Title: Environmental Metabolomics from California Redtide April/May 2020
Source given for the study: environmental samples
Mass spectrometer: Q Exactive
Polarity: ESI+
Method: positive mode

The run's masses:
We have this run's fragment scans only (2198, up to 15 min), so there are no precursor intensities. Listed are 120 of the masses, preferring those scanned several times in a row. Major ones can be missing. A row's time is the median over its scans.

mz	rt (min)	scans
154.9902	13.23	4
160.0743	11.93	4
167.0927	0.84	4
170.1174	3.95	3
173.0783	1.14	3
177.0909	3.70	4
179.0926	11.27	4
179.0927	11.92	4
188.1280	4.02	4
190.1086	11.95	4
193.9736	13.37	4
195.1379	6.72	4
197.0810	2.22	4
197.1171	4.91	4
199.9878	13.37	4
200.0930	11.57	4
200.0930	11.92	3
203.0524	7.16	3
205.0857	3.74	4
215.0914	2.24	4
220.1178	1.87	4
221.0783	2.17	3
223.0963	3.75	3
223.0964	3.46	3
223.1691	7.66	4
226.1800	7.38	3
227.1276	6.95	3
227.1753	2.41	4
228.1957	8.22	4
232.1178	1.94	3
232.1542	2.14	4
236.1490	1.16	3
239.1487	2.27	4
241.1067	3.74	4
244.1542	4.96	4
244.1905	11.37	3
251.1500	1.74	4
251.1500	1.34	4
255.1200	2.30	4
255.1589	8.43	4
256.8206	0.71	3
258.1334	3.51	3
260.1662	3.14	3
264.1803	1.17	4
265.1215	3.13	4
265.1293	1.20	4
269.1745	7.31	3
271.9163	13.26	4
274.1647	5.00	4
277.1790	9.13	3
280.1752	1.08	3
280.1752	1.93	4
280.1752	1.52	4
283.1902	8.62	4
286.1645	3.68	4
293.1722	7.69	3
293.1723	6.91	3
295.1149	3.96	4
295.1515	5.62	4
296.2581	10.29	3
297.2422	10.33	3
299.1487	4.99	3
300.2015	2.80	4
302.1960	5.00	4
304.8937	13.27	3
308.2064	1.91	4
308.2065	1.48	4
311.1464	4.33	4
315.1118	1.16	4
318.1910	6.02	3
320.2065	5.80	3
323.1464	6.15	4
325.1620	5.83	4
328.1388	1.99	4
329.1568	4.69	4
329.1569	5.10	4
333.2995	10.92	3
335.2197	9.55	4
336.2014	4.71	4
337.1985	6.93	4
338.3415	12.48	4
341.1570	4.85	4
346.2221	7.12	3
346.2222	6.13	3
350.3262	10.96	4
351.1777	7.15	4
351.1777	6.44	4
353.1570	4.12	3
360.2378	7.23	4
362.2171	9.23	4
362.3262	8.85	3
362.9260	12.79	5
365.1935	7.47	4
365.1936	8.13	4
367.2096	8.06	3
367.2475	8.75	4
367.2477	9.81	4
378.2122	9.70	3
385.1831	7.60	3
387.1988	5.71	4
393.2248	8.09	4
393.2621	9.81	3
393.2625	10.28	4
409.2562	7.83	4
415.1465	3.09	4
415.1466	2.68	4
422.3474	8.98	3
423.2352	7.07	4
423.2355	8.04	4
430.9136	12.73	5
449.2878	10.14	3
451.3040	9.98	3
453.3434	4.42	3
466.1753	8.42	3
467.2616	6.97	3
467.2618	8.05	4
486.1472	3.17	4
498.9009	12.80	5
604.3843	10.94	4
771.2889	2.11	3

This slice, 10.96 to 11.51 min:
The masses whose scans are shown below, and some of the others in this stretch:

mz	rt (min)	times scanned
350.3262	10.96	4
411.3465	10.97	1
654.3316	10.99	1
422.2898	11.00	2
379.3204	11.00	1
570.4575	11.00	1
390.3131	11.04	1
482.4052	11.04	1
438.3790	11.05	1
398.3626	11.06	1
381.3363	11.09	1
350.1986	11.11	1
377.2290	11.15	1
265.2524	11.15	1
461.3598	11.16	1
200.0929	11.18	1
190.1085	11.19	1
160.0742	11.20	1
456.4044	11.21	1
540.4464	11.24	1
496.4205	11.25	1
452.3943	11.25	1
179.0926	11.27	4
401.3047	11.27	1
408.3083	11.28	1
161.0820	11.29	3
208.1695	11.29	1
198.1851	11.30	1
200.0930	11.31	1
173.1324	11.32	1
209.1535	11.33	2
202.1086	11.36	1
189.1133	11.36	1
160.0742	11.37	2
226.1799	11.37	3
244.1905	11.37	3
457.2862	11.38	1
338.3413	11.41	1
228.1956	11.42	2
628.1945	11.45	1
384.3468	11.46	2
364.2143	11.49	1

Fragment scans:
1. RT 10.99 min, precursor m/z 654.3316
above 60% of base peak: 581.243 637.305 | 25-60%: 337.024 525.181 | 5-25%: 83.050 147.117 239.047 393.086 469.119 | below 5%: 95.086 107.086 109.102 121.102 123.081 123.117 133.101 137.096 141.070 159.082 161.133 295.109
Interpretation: Tentatively CC(C)(C)c1ccc(OP2(=O)OCC3(CO2)COP(=O)(Oc2ccc(C(C)(C)C)cc2C(C)(C)C)OC3)c(C(C)(C)C)c1 (C33H50O8P2, [M+NH4]+). Confidence 0.66. Likely class: Organic phosphoric acids and derivatives.
Chance of each structure for C33H50O8P2 [M+NH4]+:
  0.66 CC(C)(C)c1ccc(OP2(=O)OCC3(CO2)COP(=O)(Oc2ccc(C(C)(C)C)cc2C(C)(C)C)OC3)c(C(C)(C)C)c1
  0.34 not listed
Peak assignments:
  83.050 C5H7O+
  147.117 C11H15+
  239.047 C11H12O4P+
  337.024 C11H15O8P2+
  393.086 C15H23O8P2+
  469.119 C21H27O8P2+
  525.181 C25H35O8P2+
  581.243 C29H43O8P2+
  637.305 C33H51O8P2+

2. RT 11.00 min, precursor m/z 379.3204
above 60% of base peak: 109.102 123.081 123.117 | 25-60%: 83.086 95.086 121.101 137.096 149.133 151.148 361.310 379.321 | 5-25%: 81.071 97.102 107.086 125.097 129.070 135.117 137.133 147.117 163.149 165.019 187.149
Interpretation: Composition C24H43O3+; not identified further. Confidence 0.95.
Peak assignments:
  81.071 C6H9+
  83.086 C6H11+
  95.086 C7H11+
  97.102 C7H13+
  107.086 C8H11+
  109.102 C8H13+
  123.117 C9H15+
  125.097 C8H13O+
  129.070 C10H9+
  135.117 C10H15+
  137.133 C10H17+
  147.117 C11H15+
  149.133 C11H17+
  151.148 C11H19+
  163.149 C12H19+
  187.149 C14H19+
  361.310 C24H41O2+
  379.321 C24H43O3+ precursor

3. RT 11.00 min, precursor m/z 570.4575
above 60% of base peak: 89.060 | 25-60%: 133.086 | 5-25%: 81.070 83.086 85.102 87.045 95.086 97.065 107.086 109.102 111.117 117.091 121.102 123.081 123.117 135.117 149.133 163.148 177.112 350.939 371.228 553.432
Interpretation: Ion C29H64NO9+, likely [M+NH4]+ of C29H60O9; structure open. Confidence 0.91. Likely class: Organooxygen compounds. This scan alone may not settle the call.
Peak assignments:
  81.070 C6H9+
  83.086 C6H11+
  85.102 C6H13+
  87.045 C4H7O2+
  89.060 C4H9O2+
  95.086 C7H11+
  97.065 C6H9O+
  107.086 C8H11+
  109.102 C8H13+
  111.117 C8H15+
  117.091 C6H13O2+
  123.117 C9H15+
  133.086 C6H13O3+
  135.117 C10H15+
  149.133 C11H17+
  163.148 C12H19+
  177.112 C8H17O4+
  371.228 C16H35O9+
  553.432 C29H61O9+

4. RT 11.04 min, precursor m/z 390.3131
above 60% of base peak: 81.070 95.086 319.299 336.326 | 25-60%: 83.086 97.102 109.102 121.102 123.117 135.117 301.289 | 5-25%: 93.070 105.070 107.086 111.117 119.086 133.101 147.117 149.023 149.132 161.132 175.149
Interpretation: Small ions: 161.132 C12H17+, 149.023 C8H5O3+, 135.117 C10H15+, 133.101 C10H13+, 123.117 C9H15+, 119.086 C9H11+, 111.117 C8H15+, 109.102 C8H13+, 107.086 C8H11+, 105.070 C8H9+, 97.102 C7H13+, 95.086 C7H11+, 93.070 C7H9+, 83.086 C6H11+, 81.070 C6H9+.

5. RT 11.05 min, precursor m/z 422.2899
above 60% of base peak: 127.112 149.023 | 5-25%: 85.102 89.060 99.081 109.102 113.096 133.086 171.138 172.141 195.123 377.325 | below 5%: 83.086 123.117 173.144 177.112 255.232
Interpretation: Composition C24H40NO5+; not identified further. Confidence 0.95. Likely class: Benzene and substituted derivatives.
Peak assignments:
  85.102 C6H13+
  99.081 C6H11O+
  109.102 C8H13+
  113.096 C7H13O+
  127.112 C8H15O+
  149.023 C8H5O3+
  171.138 C10H19O2+
  195.123 C8H19O5+
  255.232 C16H31O2+

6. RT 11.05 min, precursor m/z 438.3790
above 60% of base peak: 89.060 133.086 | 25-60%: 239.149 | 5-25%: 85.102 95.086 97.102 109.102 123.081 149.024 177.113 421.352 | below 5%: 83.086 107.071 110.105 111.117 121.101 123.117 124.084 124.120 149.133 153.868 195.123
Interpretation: Ion C23H52NO6+, likely [M+NH4]+ of C23H48O6; structure open. Confidence 0.96. Likely class: Organooxygen compounds.
Peak assignments:
  85.102 C6H13+
  95.086 C7H11+
  97.102 C7H13+
  109.102 C8H13+
  239.149 C10H23O6+
  421.352 C23H49O6+

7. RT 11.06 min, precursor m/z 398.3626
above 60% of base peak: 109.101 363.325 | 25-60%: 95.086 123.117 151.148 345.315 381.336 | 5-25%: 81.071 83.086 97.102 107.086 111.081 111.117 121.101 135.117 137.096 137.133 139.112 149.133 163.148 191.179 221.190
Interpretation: Ion C24H48NO3+, likely [M+NH4]+ of C24H44O3; structure open. Confidence 0.96.
Peak assignments:
  81.071 C6H9+
  83.086 C6H11+
  95.086 C7H11+
  97.102 C7H13+
  107.086 C8H11+
  109.101 C8H13+
  111.081 C7H11O+
  111.117 C8H15+
  123.117 C9H15+
  135.117 C10H15+
  137.133 C10H17+
  139.112 C9H15O+
  149.133 C11H17+
  151.148 C11H19+
  163.148 C12H19+
  191.179 C14H23+
  345.315 C24H41O+
  381.336 C24H45O3+

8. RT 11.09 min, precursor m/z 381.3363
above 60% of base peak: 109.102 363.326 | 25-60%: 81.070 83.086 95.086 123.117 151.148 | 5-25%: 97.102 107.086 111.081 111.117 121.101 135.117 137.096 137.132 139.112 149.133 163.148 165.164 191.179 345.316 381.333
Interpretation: Comes out with scan 7, and together they fit one molecule, C24H44O3, as [M+NH4]+ there and [M+H]+ here. The ion is then C24H45O3+.
Peak assignments:
  81.070 C6H9+
  83.086 C6H11+
  95.086 C7H11+
  97.102 C7H13+
  107.086 C8H11+
  109.102 C8H13+
  111.081 C7H11O+
  111.117 C8H15+
  123.117 C9H15+
  135.117 C10H15+
  137.132 C10H17+
  139.112 C9H15O+
  149.133 C11H17+
  151.148 C11H19+
  163.148 C12H19+
  165.164 C12H21+
  191.179 C14H23+
  345.316 C24H41O+
  363.326 C24H43O2+
  381.333 C24H45O3+ precursor

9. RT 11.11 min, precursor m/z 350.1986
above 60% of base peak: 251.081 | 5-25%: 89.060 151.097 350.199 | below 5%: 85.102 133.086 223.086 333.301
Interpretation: Small ions: 151.097 C6H15O4+, 89.060 C4H9O2+.

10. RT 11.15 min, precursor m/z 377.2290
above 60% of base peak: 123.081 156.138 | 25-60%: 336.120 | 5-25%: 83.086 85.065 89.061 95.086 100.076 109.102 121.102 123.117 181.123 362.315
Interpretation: Small ions: 156.138 C9H18NO+, 123.117 C9H15+, 109.102 C8H13+, 100.076 C5H10NO+, 85.065 C5H9O+.

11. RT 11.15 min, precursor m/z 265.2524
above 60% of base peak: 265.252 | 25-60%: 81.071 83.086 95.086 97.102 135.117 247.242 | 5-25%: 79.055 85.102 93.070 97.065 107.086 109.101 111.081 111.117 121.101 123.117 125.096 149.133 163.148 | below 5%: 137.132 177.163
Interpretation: Composition C18H33O+; not identified further. Confidence 1.00. Likely class: Fatty Acyls.
Peak assignments:
  79.055 C6H7+
  81.071 C6H9+
  83.086 C6H11+
  85.102 C6H13+
  93.070 C7H9+
  95.086 C7H11+
  97.065 C6H9O+
  97.102 C7H13+
  107.086 C8H11+
  109.101 C8H13+
  111.081 C7H11O+
  111.117 C8H15+
  123.117 C9H15+
  125.096 C8H13O+
  135.117 C10H15+
  137.132 C10H17+
  149.133 C11H17+
  163.148 C12H19+
  247.242 C18H31+
  265.252 C18H33O+ precursor

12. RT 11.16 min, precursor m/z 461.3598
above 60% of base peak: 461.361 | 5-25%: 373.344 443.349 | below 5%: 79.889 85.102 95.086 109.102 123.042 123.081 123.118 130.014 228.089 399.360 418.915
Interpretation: Best ion formula, uncertain: C27H50NaO4+. Confidence 0.58.
Peak assignments:
  85.102 C6H13+
  95.086 C7H11+
  109.102 C8H13+
  123.042 C5H8NaO2+
  123.118 C9H15+
  373.344 C24H46NaO+
  399.360 C26H48NaO+
  461.361 C27H50NaO4+ precursor

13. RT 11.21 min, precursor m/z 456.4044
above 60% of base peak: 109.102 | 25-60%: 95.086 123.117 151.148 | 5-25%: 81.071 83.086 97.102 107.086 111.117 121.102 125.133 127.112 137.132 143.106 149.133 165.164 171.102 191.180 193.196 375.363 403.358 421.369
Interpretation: Composition C27H54NO4+; not identified further. Confidence 0.99.
Peak assignments:
  81.071 C6H9+
  83.086 C6H11+
  95.086 C7H11+
  97.102 C7H13+
  107.086 C8H11+
  109.102 C8H13+
  111.117 C8H15+
  123.117 C9H15+
  125.133 C9H17+
  127.112 C8H15O+
  137.132 C10H17+
  143.106 C8H15O2+
  149.133 C11H17+
  151.148 C11H19+
  165.164 C12H21+
  171.102 C9H15O3+
  191.180 C14H23+
  193.196 C14H25+
  375.363 C26H47O+
  403.358 C27H47O2+
  421.369 C27H49O3+

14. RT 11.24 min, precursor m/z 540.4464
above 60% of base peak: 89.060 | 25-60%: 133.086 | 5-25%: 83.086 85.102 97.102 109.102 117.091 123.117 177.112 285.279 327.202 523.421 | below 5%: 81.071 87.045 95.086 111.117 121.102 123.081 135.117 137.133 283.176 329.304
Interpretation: [M+NH4]+ of C28H58O8; a weak lead is CCCCCCCCCCCCCCOCCOCCOCCOCCOCCOCCOCCO or something close to it. Confidence 0.51. Likely class: Organooxygen compounds.
Peak assignments:
  83.086 C6H11+
  85.102 C6H13+
  95.086 C7H11+
  97.102 C7H13+
  109.102 C8H13+
  117.091 C6H13O2+
  123.117 C9H15+
  285.279 C18H37O2+
  327.202 C14H31O8+
  523.421 C28H59O8+

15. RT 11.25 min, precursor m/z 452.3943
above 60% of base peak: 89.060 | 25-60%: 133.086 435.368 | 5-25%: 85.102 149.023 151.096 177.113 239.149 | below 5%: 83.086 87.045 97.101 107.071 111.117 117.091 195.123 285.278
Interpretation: [M+NH4]+ of C24H50O6; a weak lead is CCCCCCCCCCCCCCOCCOCCOCCOCCOCCO or something close to it. Confidence 0.54. Likely class: Organooxygen compounds.
Peak assignments:
  83.086 C6H11+
  85.102 C6H13+
  97.101 C7H13+
  151.096 C6H15O4+
  239.149 C10H23O6+
  435.368 C24H51O6+

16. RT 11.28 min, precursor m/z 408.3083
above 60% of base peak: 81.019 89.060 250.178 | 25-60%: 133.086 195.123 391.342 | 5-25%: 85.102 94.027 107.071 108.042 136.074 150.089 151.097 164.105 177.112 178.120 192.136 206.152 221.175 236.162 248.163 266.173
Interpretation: Best ion formula, uncertain: C22H43NNaO4+. Confidence 0.67.
Peak assignments:
  85.102 C6H13+
  94.027 C3H5NNaO+
  107.071 C4H11O3+
  108.042 C4H7NNaO+
  136.074 C6H11NNaO+
  150.089 C7H13NNaO+
  151.097 C6H15O4+
  164.105 C8H15NNaO+
  178.120 C9H17NNaO+
  192.136 C10H19NNaO+
  206.152 C11H21NNaO+
  221.175 C11H25O4+
  236.162 C12H23NNaO2+
  248.163 C13H23NNaO2+
  250.178 C13H25NNaO2+
  266.173 C13H25NNaO3+

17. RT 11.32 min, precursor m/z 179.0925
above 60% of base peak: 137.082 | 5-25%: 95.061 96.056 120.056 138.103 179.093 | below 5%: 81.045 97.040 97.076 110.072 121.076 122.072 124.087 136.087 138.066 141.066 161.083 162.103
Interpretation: Composition C8H11N4O+; not identified further. Confidence 1.00.
Peak assignments:
  95.061 C5H7N2+
  96.056 C4H6N3+
  110.072 C5H8N3+
  120.056 C6H6N3+
  137.082 C6H9N4+
  138.066 C6H8N3O+
  179.093 C8H11N4O+ precursor

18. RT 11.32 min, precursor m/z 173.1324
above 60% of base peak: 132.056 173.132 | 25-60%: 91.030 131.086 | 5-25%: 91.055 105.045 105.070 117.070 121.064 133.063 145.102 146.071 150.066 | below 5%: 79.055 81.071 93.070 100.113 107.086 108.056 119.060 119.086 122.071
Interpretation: Best ion formula, uncertain: C13H17+.

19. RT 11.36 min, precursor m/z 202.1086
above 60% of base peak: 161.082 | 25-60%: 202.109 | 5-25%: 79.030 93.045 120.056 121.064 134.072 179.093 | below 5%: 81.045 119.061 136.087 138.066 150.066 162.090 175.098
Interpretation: Composition C10H12N5+; not identified further. Confidence 0.99.
Peak assignments:
  79.030 C4H3N2+
  93.045 C5H5N2+
  120.056 C6H6N3+
  134.072 C7H8N3+
  136.087 C7H10N3+
  161.082 C8H9N4+
  175.098 C9H11N4+
  202.109 C10H12N5+ precursor

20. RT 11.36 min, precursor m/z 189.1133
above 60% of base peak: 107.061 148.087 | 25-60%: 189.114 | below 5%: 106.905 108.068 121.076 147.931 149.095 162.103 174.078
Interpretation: Composition C10H13N4+; not identified further. Confidence 0.99.
Peak assignments:
  107.061 C6H7N2+
  148.087 C8H10N3+
  189.114 C10H13N4+ precursor

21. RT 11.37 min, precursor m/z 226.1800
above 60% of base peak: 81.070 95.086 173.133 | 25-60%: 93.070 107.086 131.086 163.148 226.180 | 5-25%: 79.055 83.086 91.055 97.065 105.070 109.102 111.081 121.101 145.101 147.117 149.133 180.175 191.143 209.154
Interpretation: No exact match. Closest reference: Brassylic acid, O=C(O)CCCCCCCCCCCC(=O)O ([M+H-H2O]+ 227.1642), shifted by -0.9840 (+HN -O). That gives C13H24NO2+. Likely change: O replaced by NH (such as acid to amide). Treat the relationship as a lead only.
Peak assignments:
  79.055 C6H7+
  81.070 C6H9+
  83.086 C6H11+
  91.055 C7H7+
  93.070 C7H9+
  95.086 C7H11+
  97.065 C6H9O+
  105.070 C8H9+
  107.086 C8H11+
  109.102 C8H13+
  111.081 C7H11O+
  131.086 C10H11+
  145.101 C11H13+
  147.117 C11H15+
  149.133 C11H17+
  163.148 C12H19+
  173.133 C13H17+
  180.175 C12H22N+
  191.143 C13H19O+
  209.154 C13H21O2+
  226.180 C13H24NO2+ precursor

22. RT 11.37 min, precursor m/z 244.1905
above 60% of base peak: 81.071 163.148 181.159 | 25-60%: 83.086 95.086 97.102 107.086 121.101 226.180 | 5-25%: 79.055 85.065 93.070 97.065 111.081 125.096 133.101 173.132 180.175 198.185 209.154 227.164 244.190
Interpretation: Composition C13H26NO3+; not identified further. Confidence 1.00.
Peak assignments:
  79.055 C6H7+
  81.071 C6H9+
  83.086 C6H11+
  85.065 C5H9O+
  93.070 C7H9+
  95.086 C7H11+
  97.065 C6H9O+
  97.102 C7H13+
  107.086 C8H11+
  111.081 C7H11O+
  125.096 C8H13O+
  133.101 C10H13+
  163.148 C12H19+
  173.132 C13H17+
  180.175 C12H22N+
  181.159 C12H21O+
  198.185 C12H24NO+
  209.154 C13H21O2+
  226.180 C13H24NO2+
  244.190 C13H26NO3+ precursor

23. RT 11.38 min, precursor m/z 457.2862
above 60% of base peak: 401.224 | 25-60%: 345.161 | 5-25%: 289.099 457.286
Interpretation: Ion C28H42O3P+, likely [M+H]+ of C28H41O3P; structure open. Confidence 0.71.
Chance of each structure for C28H41O3P [M+H]+:
  0.27 CC(C)(C)c1cc(C(C)(C)C)c2op(O)oc3c(C(C)(C)C)cc(C(C)(C)C)cc3c2c1
  0.73 not listed
Peak assignments:
  289.099 C16H18O3P+
  345.161 C20H26O3P+
  401.224 C24H34O3P+
  457.286 C28H42O3P+ precursor

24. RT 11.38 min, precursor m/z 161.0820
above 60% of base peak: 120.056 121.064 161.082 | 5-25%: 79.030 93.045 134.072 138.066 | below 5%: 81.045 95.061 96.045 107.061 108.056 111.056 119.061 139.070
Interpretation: Composition C8H9N4+; not identified further. Confidence 1.00.
Peak assignments:
  79.030 C4H3N2+
  93.045 C5H5N2+
  107.061 C6H7N2+
  119.061 C7H7N2+
  120.056 C6H6N3+
  121.064 C6H7N3+•
  134.072 C7H8N3+
  161.082 C8H9N4+ precursor

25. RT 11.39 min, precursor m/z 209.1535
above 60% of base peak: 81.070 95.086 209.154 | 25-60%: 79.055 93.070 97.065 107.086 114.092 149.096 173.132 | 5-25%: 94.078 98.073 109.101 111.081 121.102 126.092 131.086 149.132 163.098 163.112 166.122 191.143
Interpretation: Composition C13H21O2+; not identified further. Confidence 1.00.
Peak assignments:
  79.055 C6H7+
  81.070 C6H9+
  93.070 C7H9+
  95.086 C7H11+
  97.065 C6H9O+
  107.086 C8H11+
  109.101 C8H13+
  111.081 C7H11O+
  131.086 C10H11+
  149.096 C10H13O+
  149.132 C11H17+
  163.112 C11H15O+
  173.132 C13H17+
  191.143 C13H19O+
  209.154 C13H21O2+ precursor

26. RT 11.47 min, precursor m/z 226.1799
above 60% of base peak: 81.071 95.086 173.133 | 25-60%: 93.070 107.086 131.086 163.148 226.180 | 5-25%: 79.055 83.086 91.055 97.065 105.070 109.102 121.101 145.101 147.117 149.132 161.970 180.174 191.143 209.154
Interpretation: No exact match. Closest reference: Brassylic acid, O=C(O)CCCCCCCCCCCC(=O)O ([M+H-H2O]+ 227.1642), shifted by -0.9840 (+HN -O). Ion formula C13H24NO2+. Treat the relationship as a lead only.
Peak assignments:
  79.055 C6H7+
  81.071 C6H9+
  83.086 C6H11+
  91.055 C7H7+
  93.070 C7H9+
  95.086 C7H11+
  97.065 C6H9O+
  105.070 C8H9+
  107.086 C8H11+
  109.102 C8H13+
  131.086 C10H11+
  145.101 C11H13+
  147.117 C11H15+
  149.132 C11H17+
  163.148 C12H19+
  173.133 C13H17+
  180.174 C12H22N+
  191.143 C13H19O+
  209.154 C13H21O2+
  226.180 C13H24NO2+ precursor

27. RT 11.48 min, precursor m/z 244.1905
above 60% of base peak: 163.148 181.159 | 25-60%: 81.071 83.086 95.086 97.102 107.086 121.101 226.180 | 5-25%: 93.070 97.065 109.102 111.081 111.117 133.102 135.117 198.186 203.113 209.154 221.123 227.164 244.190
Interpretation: Composition C13H26NO3+; not identified further. Confidence 1.00.
Peak assignments:
  81.071 C6H9+
  83.086 C6H11+
  93.070 C7H9+
  95.086 C7H11+
  97.065 C6H9O+
  97.102 C7H13+
  107.086 C8H11+
  109.102 C8H13+
  111.081 C7H11O+
  111.117 C8H15+
  133.102 C10H13+
  135.117 C10H15+
  163.148 C12H19+
  181.159 C12H21O+
  198.186 C12H24NO+
  209.154 C13H21O2+
  226.180 C13H24NO2+
  244.190 C13H26NO3+ precursor

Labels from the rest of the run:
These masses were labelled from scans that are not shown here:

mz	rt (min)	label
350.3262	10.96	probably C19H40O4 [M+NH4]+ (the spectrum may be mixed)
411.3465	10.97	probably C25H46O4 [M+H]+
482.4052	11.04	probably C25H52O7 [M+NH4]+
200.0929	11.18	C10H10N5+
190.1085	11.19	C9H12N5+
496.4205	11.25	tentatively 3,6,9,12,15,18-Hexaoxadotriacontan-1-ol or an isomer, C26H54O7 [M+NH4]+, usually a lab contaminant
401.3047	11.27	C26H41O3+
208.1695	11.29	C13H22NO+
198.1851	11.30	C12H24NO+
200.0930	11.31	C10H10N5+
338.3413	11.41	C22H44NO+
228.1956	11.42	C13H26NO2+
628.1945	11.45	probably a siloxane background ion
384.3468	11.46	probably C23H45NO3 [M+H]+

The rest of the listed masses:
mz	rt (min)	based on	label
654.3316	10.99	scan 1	tentatively CC(C)(C)c1ccc(OP2(=O)OCC3(CO2)COP(=O)(Oc2ccc(C(C)(C)C)cc2C(C)(C)C)OC3)c(C(C)(C)C)c1, C33H50O8P2 [M+NH4]+, usually a lab contaminant
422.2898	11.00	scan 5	C24H40NO5+
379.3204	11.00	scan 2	C24H43O3+
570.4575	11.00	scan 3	probably C29H60O9 [M+NH4]+
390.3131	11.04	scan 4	unlabelled
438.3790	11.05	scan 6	probably C23H48O6 [M+NH4]+
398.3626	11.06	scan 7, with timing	probably [M+NH4]+ of the molecule that gives 381.3363 (C24H44O3)
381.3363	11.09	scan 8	probably C24H44O3 [M+H]+
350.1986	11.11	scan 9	unlabelled
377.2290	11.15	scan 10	unlabelled
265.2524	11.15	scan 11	C18H33O+
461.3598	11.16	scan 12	tentatively C27H50NaO4+
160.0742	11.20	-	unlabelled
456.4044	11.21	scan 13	C27H54NO4+
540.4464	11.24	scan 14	tentatively CCCCCCCCCCCCCCOCCOCCOCCOCCOCCOCCOCCO or an isomer, C28H58O8 [M+NH4]+, usually a lab contaminant
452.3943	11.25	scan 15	tentatively CCCCCCCCCCCCCCOCCOCCOCCOCCOCCO or an isomer, C24H50O6 [M+NH4]+, usually a lab contaminant
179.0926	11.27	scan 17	C8H11N4O+
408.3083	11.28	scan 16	tentatively C22H43NNaO4+
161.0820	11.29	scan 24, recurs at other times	C8H9N4+ (perhaps background, or a peak's tail)
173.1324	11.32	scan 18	tentatively C13H17+
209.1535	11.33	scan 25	C13H21O2+
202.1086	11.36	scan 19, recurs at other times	C10H12N5+ (perhaps background, or a peak's tail)
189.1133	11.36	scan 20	C10H13N4+
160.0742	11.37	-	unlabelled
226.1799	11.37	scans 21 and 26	C13H24NO2+
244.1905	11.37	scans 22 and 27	C13H26NO3+
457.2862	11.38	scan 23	probably C28H41O3P [M+H]+
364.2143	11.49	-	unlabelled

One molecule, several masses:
- At 11.09 min, 2 masses probably come from one molecule, C24H44O3: 381.3363 [M+H]+ and 398.3626 [M+NH4]+.